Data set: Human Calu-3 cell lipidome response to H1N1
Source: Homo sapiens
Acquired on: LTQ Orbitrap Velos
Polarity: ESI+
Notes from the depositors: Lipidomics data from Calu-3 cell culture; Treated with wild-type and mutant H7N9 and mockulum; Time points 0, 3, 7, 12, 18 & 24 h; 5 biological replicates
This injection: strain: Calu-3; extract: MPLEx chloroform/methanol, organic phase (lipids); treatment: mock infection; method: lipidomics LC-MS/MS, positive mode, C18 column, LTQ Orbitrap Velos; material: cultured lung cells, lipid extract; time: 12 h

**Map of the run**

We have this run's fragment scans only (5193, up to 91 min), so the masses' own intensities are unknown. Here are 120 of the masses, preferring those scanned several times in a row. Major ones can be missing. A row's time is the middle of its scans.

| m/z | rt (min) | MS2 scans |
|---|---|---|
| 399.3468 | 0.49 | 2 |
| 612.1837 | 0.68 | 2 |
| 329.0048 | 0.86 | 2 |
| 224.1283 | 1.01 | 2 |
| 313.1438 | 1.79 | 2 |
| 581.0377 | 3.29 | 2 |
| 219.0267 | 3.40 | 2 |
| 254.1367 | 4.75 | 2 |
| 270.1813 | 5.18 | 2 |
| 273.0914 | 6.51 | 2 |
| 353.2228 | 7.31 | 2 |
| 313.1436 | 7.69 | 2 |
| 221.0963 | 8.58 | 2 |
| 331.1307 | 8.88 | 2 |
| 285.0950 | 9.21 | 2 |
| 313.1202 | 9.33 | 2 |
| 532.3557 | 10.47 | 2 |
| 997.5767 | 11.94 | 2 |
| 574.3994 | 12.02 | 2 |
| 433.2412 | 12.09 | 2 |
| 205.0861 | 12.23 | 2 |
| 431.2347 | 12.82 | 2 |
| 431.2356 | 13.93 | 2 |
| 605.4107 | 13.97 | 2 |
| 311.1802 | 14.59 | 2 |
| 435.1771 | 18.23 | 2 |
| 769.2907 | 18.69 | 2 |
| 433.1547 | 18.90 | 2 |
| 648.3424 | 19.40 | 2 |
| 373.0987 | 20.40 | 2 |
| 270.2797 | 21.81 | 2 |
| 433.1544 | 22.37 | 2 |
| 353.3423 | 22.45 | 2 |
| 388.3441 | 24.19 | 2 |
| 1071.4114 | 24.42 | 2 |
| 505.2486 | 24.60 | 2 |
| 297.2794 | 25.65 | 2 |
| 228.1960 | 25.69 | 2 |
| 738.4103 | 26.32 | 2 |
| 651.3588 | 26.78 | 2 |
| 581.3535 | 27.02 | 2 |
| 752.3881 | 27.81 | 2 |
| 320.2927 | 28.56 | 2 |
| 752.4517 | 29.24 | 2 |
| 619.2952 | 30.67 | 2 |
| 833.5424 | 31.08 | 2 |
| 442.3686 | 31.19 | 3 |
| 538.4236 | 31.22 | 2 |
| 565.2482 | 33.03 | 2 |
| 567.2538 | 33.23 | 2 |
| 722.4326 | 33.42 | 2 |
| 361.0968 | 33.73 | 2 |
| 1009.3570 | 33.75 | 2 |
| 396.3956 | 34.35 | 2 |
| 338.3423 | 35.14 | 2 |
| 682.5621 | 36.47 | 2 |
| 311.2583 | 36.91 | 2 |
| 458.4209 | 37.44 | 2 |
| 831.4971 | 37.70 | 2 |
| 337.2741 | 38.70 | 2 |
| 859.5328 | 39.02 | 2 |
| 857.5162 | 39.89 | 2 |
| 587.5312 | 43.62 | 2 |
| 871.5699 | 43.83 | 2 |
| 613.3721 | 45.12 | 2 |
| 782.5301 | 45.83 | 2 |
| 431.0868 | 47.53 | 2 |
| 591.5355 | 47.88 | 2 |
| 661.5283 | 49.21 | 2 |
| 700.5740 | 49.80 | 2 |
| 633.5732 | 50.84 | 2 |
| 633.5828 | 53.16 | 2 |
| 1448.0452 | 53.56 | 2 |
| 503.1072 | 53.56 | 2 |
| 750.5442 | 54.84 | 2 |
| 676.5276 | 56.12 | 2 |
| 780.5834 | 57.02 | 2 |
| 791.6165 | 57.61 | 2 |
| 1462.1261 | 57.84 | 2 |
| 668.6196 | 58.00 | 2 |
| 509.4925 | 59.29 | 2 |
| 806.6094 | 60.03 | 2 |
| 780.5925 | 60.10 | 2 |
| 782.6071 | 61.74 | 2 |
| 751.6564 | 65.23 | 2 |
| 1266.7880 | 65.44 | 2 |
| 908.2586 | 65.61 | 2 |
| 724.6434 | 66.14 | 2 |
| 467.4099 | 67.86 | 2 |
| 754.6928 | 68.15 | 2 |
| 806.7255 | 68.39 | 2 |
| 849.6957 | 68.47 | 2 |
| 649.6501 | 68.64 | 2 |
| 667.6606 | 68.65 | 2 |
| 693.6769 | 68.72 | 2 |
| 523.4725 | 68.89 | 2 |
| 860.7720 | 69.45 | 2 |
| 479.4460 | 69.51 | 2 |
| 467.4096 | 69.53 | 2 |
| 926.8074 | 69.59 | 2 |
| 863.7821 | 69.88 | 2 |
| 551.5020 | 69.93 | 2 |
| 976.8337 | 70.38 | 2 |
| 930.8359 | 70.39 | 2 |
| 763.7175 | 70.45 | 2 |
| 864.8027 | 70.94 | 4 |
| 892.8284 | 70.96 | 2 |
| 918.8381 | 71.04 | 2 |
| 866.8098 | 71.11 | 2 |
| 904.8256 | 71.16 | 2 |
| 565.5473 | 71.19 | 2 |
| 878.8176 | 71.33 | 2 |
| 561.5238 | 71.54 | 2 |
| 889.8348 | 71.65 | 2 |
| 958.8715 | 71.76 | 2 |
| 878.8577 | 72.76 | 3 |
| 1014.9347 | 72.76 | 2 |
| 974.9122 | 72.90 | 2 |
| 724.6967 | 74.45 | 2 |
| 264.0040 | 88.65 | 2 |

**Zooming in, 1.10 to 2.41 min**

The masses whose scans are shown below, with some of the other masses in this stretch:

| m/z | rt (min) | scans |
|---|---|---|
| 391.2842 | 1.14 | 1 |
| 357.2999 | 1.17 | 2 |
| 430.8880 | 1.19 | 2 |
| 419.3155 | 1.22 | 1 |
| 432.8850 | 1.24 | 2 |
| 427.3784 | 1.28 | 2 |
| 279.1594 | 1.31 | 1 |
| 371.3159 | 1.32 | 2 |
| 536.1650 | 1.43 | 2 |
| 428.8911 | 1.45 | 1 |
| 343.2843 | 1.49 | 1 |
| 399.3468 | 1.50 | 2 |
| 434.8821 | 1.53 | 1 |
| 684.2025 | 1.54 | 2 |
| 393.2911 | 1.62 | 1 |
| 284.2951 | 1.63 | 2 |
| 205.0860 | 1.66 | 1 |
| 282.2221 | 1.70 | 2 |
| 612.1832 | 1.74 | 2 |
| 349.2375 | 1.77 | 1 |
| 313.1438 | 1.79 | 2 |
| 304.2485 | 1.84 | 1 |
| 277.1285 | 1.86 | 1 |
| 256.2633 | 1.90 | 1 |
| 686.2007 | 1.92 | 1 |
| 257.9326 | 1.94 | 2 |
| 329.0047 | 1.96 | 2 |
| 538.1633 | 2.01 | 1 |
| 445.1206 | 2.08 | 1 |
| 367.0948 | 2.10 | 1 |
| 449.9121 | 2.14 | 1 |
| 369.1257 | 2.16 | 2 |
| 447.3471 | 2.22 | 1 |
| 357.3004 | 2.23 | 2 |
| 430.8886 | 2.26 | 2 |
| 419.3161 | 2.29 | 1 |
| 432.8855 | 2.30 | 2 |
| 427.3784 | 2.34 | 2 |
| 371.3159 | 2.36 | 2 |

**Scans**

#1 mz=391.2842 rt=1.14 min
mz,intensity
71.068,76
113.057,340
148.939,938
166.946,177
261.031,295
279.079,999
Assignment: Tentative composition C24H39O4+. A better scan would help confirm this. Much of the strong signal is not assigned to this ion.

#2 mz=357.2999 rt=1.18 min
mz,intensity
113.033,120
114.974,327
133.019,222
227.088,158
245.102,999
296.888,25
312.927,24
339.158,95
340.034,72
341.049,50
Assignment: The ion is C21H41O4+. A better scan would help confirm this. Much of the strong signal is not assigned to this ion.

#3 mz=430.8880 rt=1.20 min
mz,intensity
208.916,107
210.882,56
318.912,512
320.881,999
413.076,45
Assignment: Likely inorganic or metal-containing ion. A better scan would help confirm this.

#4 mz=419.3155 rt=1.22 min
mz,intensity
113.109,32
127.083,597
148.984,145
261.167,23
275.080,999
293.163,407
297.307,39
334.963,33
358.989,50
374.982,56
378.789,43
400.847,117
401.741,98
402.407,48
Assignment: Tentative composition C26H43O4+. A better scan would help confirm this. Much of the strong signal is not assigned to this ion.

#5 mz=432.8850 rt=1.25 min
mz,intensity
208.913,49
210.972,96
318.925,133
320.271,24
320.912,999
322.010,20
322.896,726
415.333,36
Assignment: Likely inorganic or metal-containing ion. A better scan would help confirm this.

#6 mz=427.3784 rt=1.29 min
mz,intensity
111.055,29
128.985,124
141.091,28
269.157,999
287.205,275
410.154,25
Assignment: The ion is C26H51O4+. A better scan would help confirm this. Much of the strong signal is not assigned to this ion.

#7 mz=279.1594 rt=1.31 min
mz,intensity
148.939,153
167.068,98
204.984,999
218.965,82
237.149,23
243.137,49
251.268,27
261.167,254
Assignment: Tentative composition C16H23O4+. A better scan would help confirm this. Much of the strong signal is not assigned to this ion.

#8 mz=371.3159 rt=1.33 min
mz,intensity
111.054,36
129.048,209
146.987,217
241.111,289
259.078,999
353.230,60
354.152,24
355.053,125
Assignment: The ion is C22H43O4+. A better scan would help confirm this. Much of the strong signal is not assigned to this ion.

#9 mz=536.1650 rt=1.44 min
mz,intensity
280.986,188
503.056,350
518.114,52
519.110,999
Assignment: Likely siloxane background ion. A better scan would help confirm this.

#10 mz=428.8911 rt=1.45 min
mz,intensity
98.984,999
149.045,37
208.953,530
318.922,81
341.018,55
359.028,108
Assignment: [M+H]+ of C9H15Cl6O4P; probably Tris(1,3-dichloro-2-propyl) phosphate, O=P(OC(CCl)CCl)(OC(CCl)CCl)OC(CCl)CCl or a near isomer. Likely class: Organic phosphoric acids and derivatives.
Candidates for C9H15Cl6O4P [M+H]+, with the chance of each: Tris(1,3-dichloro-2-propyl) phosphate, O=P(OC(CCl)CCl)(OC(CCl)CCl)OC(CCl)CCl (0.40); other (0.60)
Peak formulas, by exact mass: m/z 208.953 C3H8Cl2O4P+

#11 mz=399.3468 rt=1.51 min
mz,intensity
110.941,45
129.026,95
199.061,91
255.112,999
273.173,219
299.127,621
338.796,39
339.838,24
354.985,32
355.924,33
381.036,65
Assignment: The ion is C24H47O4+. A better scan would help confirm this. Much of the strong signal is not assigned to this ion.

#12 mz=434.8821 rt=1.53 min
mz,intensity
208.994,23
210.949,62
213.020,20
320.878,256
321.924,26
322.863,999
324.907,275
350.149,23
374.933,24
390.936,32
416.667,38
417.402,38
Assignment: Likely inorganic or metal-containing ion.

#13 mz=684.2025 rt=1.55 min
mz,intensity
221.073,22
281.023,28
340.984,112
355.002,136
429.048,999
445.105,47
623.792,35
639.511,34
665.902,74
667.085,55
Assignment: Likely siloxane background ion. A better scan would help confirm this.

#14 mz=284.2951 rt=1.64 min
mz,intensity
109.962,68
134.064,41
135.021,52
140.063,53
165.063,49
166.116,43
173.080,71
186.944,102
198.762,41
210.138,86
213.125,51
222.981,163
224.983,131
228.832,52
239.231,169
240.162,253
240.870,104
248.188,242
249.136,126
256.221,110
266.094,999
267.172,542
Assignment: Tentative composition C18H38NO+. Much of the strong signal is not assigned to this ion.

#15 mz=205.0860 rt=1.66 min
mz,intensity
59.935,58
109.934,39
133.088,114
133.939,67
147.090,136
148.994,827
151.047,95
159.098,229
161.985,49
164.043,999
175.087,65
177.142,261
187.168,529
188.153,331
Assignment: The ion is C12H13O3+. A better scan would help confirm this. Much of the strong signal is not assigned to this ion.

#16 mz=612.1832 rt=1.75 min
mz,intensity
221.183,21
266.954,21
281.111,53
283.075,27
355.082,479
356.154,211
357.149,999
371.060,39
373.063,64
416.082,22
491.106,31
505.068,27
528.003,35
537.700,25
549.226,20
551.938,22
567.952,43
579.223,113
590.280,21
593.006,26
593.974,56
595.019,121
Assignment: Likely siloxane background ion. A better scan would help confirm this.

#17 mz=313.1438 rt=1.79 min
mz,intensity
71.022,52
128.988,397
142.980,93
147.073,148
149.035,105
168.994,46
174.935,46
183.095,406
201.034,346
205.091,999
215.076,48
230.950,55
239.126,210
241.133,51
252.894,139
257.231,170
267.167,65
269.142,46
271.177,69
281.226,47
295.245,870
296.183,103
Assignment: Tentative composition C19H21O4+. A better scan would help confirm this. Much of the strong signal is not assigned to this ion.

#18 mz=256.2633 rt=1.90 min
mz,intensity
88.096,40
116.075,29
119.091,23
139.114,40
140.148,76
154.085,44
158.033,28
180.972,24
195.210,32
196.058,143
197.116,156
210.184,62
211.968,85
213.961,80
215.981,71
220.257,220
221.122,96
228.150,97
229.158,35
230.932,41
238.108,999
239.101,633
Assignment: Tentative composition C16H34NO+. A better scan would help confirm this. Much of the strong signal is not assigned to this ion.

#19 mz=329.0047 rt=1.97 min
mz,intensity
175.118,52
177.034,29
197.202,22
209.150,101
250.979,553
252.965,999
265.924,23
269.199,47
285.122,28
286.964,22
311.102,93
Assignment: Tentative formulas, best first: C15H9N2O3S2+, score 0.38. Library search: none.

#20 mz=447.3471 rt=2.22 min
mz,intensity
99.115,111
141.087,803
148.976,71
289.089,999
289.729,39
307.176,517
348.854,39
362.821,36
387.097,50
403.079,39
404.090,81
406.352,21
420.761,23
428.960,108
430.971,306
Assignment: Tentative composition C28H47O4+. Much of the strong signal is not assigned to this ion.

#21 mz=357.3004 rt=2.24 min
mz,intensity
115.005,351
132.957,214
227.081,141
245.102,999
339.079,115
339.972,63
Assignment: The ion is C21H41O4+. A better scan would help confirm this. Much of the strong signal is not assigned to this ion.

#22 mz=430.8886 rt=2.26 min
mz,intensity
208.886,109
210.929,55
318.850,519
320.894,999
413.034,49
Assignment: Likely inorganic or metal-containing ion. A better scan would help confirm this.

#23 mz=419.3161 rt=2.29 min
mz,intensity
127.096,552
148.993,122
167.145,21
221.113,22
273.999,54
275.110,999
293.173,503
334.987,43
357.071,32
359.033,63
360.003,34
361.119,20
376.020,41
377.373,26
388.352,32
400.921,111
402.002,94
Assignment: The ion is C26H43O4+. A better scan would help confirm this. Much of the strong signal is not assigned to this ion.

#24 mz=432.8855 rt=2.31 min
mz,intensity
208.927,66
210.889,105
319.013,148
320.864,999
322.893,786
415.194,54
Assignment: Likely inorganic or metal-containing ion.

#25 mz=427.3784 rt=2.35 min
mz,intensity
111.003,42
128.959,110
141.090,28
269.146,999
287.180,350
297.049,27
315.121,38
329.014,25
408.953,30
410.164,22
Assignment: The ion is C26H51O4+. A better scan would help confirm this. Much of the strong signal is not assigned to this ion.

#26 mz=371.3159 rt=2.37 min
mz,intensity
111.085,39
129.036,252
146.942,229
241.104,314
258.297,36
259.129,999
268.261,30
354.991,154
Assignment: The ion is C22H43O4+. A better scan would help confirm this. Much of the strong signal is not assigned to this ion.

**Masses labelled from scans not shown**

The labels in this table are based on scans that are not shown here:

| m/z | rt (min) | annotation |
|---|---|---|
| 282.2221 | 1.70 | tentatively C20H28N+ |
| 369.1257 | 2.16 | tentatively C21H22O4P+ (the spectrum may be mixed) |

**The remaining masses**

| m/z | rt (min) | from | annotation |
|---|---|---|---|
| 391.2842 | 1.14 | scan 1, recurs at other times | tentatively C24H39O4+ (the spectrum may be mixed) (perhaps background, or a peak's tail) |
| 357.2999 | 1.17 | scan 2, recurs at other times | probably C21H41O4+ (the spectrum may be mixed) (perhaps background, or a peak's tail) |
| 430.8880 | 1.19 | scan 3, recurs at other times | probably an inorganic or metal-containing ion (perhaps background, or a peak's tail) |
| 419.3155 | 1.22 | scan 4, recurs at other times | tentatively C26H43O4+ (the spectrum may be mixed) (perhaps background, or a peak's tail) |
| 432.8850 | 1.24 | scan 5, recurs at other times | probably an inorganic or metal-containing ion (perhaps background, or a peak's tail) |
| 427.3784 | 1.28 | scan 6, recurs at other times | probably C26H51O4+ (the spectrum may be mixed) (perhaps background, or a peak's tail) |
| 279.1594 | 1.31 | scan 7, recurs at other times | tentatively C16H23O4+ (the spectrum may be mixed) (perhaps background, or a peak's tail) |
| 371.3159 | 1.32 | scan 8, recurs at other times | probably C22H43O4+ (the spectrum may be mixed) (perhaps background, or a peak's tail) |
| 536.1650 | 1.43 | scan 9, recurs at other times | probably a siloxane background ion (perhaps background, or a peak's tail) |
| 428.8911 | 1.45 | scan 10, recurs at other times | likely Tris(1,3-dichloro-2-propyl) phosphate or an isomer, C9H15Cl6O4P [M+H]+, usually a lab contaminant (perhaps background, or a peak's tail) |
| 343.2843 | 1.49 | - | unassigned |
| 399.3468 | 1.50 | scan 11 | probably C24H47O4+ (the spectrum may be mixed) |
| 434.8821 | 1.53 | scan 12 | probably an inorganic or metal-containing ion |
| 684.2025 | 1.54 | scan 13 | probably a siloxane background ion |
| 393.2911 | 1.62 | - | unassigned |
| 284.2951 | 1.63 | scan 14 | tentatively C18H38NO+ (the spectrum may be mixed) |
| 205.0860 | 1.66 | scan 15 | probably C12H13O3+ (the spectrum may be mixed) |
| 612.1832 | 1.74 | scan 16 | probably a siloxane background ion |
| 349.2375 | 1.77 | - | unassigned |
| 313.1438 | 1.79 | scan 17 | tentatively C19H21O4+ (the spectrum may be mixed) |
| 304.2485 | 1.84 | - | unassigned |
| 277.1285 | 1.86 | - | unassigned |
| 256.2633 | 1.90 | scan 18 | tentatively C16H34NO+ (the spectrum may be mixed) |
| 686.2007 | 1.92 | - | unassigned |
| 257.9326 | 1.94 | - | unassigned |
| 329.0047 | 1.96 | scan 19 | unassigned |
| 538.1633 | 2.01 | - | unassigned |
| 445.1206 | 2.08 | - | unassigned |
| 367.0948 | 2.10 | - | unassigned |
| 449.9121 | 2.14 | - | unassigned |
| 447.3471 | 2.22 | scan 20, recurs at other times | tentatively C28H47O4+ (the spectrum may be mixed) (perhaps background, or a peak's tail) |
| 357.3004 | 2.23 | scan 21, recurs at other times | probably C21H41O4+ (the spectrum may be mixed) (perhaps background, or a peak's tail) |
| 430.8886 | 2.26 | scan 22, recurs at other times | probably an inorganic or metal-containing ion (perhaps background, or a peak's tail) |
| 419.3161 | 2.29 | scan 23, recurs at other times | probably C26H43O4+ (the spectrum may be mixed) (perhaps background, or a peak's tail) |
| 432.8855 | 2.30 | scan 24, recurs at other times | probably an inorganic or metal-containing ion (perhaps background, or a peak's tail) |
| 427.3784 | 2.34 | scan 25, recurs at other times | probably C26H51O4+ (the spectrum may be mixed) (perhaps background, or a peak's tail) |
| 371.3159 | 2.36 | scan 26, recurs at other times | probably C22H43O4+ (the spectrum may be mixed) (perhaps background, or a peak's tail) |